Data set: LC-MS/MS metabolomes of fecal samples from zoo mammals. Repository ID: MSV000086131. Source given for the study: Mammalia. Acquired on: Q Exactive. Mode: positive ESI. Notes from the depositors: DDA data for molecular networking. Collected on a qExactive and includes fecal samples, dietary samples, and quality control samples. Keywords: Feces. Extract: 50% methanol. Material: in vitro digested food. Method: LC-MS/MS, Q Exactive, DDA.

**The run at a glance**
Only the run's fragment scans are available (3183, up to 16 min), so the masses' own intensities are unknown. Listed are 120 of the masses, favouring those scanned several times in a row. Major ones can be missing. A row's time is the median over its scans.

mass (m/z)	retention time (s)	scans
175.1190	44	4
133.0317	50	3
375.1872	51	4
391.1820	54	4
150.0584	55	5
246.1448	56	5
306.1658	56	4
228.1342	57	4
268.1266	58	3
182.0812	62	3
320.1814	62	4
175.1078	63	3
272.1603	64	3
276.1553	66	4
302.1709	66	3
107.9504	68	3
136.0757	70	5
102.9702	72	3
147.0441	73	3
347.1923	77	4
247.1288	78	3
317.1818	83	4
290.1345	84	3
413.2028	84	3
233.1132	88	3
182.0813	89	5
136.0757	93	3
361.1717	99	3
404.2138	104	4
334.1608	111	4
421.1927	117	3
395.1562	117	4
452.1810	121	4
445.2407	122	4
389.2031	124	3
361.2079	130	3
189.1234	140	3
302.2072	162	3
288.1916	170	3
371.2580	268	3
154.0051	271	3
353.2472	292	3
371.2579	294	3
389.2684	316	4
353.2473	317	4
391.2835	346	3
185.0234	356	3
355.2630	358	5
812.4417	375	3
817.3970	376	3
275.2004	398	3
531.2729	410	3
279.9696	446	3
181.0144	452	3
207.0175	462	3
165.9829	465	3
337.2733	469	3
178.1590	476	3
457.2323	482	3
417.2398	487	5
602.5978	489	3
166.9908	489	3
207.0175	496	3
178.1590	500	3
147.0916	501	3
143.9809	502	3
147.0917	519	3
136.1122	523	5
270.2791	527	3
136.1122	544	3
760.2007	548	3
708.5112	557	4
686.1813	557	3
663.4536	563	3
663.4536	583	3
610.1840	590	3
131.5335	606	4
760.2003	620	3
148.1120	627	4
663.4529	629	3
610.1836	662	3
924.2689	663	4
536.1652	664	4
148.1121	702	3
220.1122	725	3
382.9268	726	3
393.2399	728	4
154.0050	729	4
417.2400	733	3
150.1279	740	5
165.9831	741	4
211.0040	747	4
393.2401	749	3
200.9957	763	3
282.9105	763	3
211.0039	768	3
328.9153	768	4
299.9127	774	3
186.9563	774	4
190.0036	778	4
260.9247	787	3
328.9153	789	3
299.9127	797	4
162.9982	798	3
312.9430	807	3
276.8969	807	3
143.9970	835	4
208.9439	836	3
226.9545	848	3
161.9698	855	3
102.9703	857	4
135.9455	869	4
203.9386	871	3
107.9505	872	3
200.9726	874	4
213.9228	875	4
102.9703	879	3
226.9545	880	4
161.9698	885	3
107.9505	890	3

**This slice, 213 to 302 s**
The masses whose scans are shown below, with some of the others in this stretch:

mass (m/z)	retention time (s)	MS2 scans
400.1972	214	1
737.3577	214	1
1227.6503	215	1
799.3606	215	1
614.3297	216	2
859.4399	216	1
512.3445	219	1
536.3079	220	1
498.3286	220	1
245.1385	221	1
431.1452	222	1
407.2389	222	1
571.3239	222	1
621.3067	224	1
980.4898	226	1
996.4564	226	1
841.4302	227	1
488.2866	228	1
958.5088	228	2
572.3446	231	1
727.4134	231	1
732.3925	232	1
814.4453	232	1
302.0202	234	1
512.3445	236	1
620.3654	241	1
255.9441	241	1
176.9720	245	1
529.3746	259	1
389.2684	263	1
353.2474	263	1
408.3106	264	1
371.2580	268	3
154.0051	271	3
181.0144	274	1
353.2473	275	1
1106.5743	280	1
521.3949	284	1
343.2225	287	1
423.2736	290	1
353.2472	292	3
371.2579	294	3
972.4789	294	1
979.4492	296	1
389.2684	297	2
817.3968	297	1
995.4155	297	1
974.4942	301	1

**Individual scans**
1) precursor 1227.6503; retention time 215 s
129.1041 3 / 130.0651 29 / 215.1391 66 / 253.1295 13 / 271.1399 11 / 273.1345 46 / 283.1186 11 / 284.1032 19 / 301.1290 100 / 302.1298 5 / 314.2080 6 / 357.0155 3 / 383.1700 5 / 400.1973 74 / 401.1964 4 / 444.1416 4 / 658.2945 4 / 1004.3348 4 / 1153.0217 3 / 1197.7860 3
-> C60H87N14O14+; most likely C30H43N7O7 as [2M+H]+. No structure assigned. Class: Polypeptides. This ion alone may not settle the call.

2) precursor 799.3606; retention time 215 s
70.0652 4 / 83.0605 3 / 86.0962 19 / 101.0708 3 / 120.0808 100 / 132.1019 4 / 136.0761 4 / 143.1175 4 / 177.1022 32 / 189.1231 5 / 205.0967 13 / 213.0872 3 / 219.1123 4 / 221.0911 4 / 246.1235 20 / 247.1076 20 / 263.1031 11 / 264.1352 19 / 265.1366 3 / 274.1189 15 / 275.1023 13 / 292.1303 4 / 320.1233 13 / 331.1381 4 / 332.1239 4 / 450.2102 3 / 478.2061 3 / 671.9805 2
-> Small ions: 120.0808 C8H10N+, 86.0962 C5H12N+. No confident formula. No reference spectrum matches.

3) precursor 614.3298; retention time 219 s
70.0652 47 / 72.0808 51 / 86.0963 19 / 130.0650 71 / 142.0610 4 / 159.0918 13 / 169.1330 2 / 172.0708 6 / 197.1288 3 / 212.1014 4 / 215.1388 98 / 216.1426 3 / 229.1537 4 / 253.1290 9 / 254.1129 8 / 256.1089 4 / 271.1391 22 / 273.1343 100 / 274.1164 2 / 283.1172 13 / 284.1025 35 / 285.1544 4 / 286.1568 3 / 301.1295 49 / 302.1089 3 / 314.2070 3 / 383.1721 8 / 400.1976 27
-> Comes out with scan 1, and the two masses fit one molecule, C30H43N7O7, as [2M+H]+ there and [M+H]+ here. The ion is then C30H44N7O7+.
Structure candidates for C30H43N7O7 [M+H]+, most likely first:
  CC(C)C(NC(=O)C1CCCN1C(=O)C(NC(=O)C(Cc1c[nH]c2ccccc12)NC(=O)C(N)CC(N)=O)C(C)C)C(=O)O (in silico) (20%)
  something else (80%)

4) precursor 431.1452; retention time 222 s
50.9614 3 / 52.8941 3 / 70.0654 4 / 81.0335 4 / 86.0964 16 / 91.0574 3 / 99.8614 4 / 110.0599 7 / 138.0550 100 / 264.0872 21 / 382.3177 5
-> Small ions: 138.0550 C7H8NO2+, 110.0599 C6H8NO+, 86.0964 C5H12N+. Tentative formulas, best first: C21H23N2O8+, score 0.45; C22H27N2O3S2+, score 0.09. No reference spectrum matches.

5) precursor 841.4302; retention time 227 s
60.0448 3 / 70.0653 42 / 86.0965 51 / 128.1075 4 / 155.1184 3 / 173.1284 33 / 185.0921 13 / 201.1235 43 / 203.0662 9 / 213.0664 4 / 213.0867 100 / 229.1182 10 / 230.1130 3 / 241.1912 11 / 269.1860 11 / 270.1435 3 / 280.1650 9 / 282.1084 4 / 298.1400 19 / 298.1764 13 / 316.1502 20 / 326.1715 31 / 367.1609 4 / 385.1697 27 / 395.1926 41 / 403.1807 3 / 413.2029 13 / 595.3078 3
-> Ion formula probably C37H61N8O14+.

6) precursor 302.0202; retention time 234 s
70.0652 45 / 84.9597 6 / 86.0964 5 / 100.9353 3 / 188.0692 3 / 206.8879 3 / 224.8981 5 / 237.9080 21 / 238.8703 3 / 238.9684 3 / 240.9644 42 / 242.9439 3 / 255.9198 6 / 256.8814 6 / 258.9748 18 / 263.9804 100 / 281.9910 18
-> Likely inorganic or metal-containing ion.

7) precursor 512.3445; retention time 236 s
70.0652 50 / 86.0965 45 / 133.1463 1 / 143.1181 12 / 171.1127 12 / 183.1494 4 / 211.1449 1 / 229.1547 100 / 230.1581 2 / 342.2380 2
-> Ion formula C25H46N5O6+; adduct and structure open.

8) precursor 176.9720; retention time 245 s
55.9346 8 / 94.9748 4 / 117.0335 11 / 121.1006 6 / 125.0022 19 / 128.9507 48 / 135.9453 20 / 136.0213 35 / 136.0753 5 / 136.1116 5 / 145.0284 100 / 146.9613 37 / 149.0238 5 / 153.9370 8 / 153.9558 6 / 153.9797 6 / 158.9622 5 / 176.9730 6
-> Likely inorganic or metal-containing ion. This scan alone may not settle the call.

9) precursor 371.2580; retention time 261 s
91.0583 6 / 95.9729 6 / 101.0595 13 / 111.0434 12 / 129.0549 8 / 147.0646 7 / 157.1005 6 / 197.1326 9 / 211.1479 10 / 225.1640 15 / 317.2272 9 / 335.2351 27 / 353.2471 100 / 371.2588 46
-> Ion formula C24H35O3+; adduct and structure open.

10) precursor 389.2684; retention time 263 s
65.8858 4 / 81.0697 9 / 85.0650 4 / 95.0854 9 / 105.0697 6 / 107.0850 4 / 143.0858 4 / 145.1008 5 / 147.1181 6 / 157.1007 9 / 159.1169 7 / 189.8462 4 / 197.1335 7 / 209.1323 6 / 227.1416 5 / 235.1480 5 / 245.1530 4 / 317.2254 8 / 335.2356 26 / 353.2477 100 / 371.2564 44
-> Mass differences fit 2 H2O to 353.2477, 3 H2O to 335.2356. C24H37O4+; most likely C24H40O6 as [M+H-2H2O]+. No structure assigned. Class: Steroids and steroid derivatives.
Structure candidates, most likely first:
  3beta,7alpha,12alpha-Trihydroxychol-5-en-24-oic Acid, CC(CCC(=O)O)C1CCC2C3C(O)C=C4CC(O)CCC4(C)C3CC(O)C12C as [M+H-H2O]+ (11%)
  CC(CCC(=O)O)C1CCC2C3C(O)C(O)C4CC(O)CCC4(C)C3CC(O)C12C as [M+H-2H2O]+ (5%)
  CC(CCC(=O)O)C1CCC2C3C(=O)C(O)C4CC(O)CCC4(C)C3CCC12C as [M+H-H2O]+ (4%)
  something else (80%)

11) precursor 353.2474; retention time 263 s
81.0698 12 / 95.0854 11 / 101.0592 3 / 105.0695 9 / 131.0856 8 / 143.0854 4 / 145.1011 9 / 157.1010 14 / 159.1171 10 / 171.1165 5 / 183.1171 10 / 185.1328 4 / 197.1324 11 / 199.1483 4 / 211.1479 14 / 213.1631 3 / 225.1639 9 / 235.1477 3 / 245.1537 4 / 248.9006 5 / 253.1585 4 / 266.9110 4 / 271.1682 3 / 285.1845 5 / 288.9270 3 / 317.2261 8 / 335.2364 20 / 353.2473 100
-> Ion formula C24H33O2+; adduct and structure open. Possibly formed in the source.

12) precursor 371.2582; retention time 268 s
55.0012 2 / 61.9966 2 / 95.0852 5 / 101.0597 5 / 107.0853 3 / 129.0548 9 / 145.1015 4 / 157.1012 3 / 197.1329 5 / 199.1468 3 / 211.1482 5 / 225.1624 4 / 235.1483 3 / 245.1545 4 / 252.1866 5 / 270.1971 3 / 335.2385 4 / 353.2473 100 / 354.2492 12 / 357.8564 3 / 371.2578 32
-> Ion formula C24H35O3+; adduct and structure open.

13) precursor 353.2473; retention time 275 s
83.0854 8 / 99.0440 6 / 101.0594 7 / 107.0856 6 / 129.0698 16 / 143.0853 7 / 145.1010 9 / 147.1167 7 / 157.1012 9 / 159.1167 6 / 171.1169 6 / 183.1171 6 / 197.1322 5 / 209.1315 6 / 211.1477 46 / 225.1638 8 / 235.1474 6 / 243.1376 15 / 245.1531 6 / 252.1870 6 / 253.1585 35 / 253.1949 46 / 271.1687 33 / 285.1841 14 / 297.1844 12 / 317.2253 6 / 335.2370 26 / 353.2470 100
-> Ion formula C24H33O2+; adduct and structure open.

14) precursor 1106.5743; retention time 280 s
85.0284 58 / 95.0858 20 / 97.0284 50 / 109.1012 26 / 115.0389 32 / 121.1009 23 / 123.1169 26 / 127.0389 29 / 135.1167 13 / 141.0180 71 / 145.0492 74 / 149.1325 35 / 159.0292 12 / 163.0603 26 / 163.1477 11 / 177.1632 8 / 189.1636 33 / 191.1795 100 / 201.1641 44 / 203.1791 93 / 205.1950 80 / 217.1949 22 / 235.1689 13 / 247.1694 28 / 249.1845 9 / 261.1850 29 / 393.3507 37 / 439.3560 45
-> C53H88NO23+; most likely C53H84O23 as [M+NH4]+. No structure assigned.
Structure candidates for C53H84O23 [M+NH4]+, most likely first:
  CC1(C)CCC2(C(=O)OC3OC(CO)C(O)C(O)C3O)CCC3(C)C(=CCC4C5(C)CCC(OC6OC(C(=O)O)C(O)C(OC7OC(CO)C(O)C(O)C7O)C6OC6OC(CO)C(O)C6O)C(C)(C)C5CCC43C)C2C1 (7%)
  Kalopanax-Saponin F, CC1(C)CCC2(C(=O)OC3OC(CO)C(O)C(O)C3O)CCC3(C)C(=CCC4C5(C)CCC(OC6OC(C(=O)O)C(O)C(OC7OC(CO)C(O)C(O)C7O)C6OC6OCC(O)C(O)C6O)C(C)(C)C5CCC43C)C2C1 (5%)
  Tarasaponin IV, CC1(C)CCC2(C(=O)OC3OC(CO)C(O)C(O)C3O)CCC3(C)C(=CCC4C5(C)CCC(OC6OC(C(=O)O)C(OC7OC(CO)C(O)C7O)C(O)C6OC6OC(CO)C(O)C(O)C6O)C(C)(C)C5CCC43C)C2C1 (4%)
  something else (84%)

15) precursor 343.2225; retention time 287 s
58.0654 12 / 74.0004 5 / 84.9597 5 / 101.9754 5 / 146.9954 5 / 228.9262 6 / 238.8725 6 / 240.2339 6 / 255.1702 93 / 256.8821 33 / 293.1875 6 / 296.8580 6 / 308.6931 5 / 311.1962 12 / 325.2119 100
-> Mass differences fit H2O to 325.2119, CH4O to 311.1962. C17H31N2O5+; most likely C17H30N2O5 as [M+H]+. No structure assigned.
Structure candidates for C17H30N2O5 [M+H]+, most likely first:
  CCCCC12CN3CC(C)(CN(C1)C3C(O)C(O)C(O)CO)C2=O (21%)
  something else (79%)

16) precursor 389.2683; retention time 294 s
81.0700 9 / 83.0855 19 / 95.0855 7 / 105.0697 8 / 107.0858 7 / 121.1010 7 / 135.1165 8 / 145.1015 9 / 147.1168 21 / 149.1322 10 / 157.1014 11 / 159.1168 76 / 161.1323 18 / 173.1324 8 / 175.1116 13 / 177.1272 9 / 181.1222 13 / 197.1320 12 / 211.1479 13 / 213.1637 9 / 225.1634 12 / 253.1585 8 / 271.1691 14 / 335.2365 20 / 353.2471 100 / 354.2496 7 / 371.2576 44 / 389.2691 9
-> Ion formula C24H37O4+; adduct and structure open.

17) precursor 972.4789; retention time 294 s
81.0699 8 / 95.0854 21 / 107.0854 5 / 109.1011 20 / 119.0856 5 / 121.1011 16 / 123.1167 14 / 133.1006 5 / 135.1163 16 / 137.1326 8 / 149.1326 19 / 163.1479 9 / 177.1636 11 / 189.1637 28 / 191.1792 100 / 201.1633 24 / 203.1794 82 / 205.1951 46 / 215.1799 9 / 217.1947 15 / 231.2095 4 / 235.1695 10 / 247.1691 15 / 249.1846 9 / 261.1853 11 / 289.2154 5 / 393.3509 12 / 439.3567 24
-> C47H74NO20+; most likely C47H70O20 as [M+NH4]+. No structure assigned. Class: Prenol lipids.
Structure candidates for C47H70O20 [M+NH4]+, most likely first:
  CC1(C)CCC2(C(=O)OC3OC(CO)C(O)C(O)C3O)CCC3(C)C(=CCC4C5(C)CCC(OC6OC(C(=O)O)C7OC(O)(C(=O)O)C(OCC(=O)O)OC7C6O)C(C)(C)C5CCC43C)C2C1 (24%)
  CC1(C)CCC2(C(=O)OC3OC(CO)C(O)C(O)C3O)CCC3(C)C(=CCC4C5(C)CCC(OC6OC(C(=O)O)C(O)C7OC(O)(C(=O)O)C(OCC(=O)O)OC67)C(C)(C)C5CCC43C)C2C1 (7%)
  something else (69%)

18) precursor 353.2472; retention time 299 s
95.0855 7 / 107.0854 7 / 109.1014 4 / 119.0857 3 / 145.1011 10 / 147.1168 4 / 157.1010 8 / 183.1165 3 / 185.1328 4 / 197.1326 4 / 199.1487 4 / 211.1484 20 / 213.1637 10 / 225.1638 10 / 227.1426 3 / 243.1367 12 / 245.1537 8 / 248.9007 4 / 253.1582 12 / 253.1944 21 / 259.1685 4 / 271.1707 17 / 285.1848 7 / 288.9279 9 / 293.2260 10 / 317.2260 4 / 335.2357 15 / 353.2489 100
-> Ion formula C24H33O2+; adduct and structure open.

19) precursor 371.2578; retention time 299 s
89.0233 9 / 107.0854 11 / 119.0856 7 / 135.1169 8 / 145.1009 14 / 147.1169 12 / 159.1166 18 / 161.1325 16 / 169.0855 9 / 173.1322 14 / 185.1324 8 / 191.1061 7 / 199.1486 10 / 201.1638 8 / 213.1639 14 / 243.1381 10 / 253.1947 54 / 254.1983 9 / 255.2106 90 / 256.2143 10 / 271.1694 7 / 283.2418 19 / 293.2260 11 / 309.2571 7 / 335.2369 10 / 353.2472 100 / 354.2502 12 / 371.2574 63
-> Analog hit: a known compound | CC(C(O)CC(=O)O)C1CCC2C3C(O)CC4CC(O)CCC4(C)C3CCC12C | [M+H-2H2O]+ | delta -2.0157 | -H2. That gives C24H35O3+. The scaffold is a hypothesis.

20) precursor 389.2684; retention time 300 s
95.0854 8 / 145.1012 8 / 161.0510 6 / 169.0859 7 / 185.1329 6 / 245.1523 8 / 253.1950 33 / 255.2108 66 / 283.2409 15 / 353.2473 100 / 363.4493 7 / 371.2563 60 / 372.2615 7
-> Ion formula C24H37O4+; adduct and structure open. Class: Steroids and steroid derivatives.
Structure candidates, most likely first:
  3alpha,7alpha-Dihydroxy-22-oxo-5beta-cholan-24-oic Acid, CC(C(=O)CC(=O)O)C1CCC2C3C(O)CC4CC(O)CCC4(C)C3CCC12C as [M+H-H2O]+ (4%)
  CC12CCC(O)CC1CCC1C2CCC2(C)C(C3=COC(=O)CC3)CCC12O as [M+H]+ (4%)
  CC(C(=O)CC(=O)O)C1CCC2C3CC=C4CC(O)CCC4(C)C3CCC12C as [M+H]+ (in silico) (4%)
  something else (88%)

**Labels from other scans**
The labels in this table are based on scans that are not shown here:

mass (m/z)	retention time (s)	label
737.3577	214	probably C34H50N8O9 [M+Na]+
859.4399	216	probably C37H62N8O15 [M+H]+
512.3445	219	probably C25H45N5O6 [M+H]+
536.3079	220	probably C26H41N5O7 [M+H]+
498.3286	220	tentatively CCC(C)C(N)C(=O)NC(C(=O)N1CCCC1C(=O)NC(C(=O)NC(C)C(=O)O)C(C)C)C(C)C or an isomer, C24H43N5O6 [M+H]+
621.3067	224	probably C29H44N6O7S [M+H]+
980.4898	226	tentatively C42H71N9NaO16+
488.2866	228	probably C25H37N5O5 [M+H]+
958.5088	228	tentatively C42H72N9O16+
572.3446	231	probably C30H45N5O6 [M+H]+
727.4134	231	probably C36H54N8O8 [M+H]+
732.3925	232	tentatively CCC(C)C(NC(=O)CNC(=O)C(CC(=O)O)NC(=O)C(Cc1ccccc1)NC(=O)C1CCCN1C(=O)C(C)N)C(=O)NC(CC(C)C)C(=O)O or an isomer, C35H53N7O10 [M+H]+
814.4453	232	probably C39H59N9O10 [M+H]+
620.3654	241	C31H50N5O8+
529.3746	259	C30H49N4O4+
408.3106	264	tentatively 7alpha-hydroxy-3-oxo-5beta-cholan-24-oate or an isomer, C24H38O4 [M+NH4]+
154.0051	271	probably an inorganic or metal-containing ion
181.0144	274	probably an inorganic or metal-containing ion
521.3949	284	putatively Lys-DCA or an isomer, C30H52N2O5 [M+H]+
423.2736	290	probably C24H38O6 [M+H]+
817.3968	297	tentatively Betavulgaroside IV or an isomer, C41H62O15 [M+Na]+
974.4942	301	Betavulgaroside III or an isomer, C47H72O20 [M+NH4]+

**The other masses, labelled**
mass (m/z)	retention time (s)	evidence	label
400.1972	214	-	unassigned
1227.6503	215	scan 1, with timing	probably [2M+H]+ of the molecule that gives 614.3297 (C30H43N7O7)
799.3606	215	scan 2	unassigned
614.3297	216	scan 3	probably C30H43N7O7 [M+H]+
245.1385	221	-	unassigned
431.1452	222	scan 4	unassigned
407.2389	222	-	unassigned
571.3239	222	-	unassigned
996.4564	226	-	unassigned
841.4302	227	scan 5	tentatively C37H61N8O14+
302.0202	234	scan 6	probably an inorganic or metal-containing ion
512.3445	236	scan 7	C25H46N5O6+
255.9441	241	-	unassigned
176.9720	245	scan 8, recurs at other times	probably an inorganic or metal-containing ion (perhaps background, or a peak's tail)
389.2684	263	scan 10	probably C24H40O6 [M+H-2H2O]+
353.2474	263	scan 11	C24H33O2+
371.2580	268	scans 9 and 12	C24H35O3+
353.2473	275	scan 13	C24H33O2+
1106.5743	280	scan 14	probably C53H84O23 [M+NH4]+
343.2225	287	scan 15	probably C17H30N2O5 [M+H]+
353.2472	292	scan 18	C24H33O2+
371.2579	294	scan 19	C24H35O3+
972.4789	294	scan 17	probably C47H70O20 [M+NH4]+
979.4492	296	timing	probably [M+Na]+ of the molecule that gives 974.4942 (Betavulgaroside III or an isomer)
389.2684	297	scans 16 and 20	C24H37O4+
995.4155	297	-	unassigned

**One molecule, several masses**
- At 216 s, 2 masses probably come from one molecule, C30H43N7O7: 614.3297 [M+H]+ and 1227.6503 [2M+H]+.
- At 301 s, 2 masses probably come from one molecule, Betavulgaroside III or an isomer (C47H72O20): 974.4942 [M+NH4]+ and 979.4492 [M+Na]+.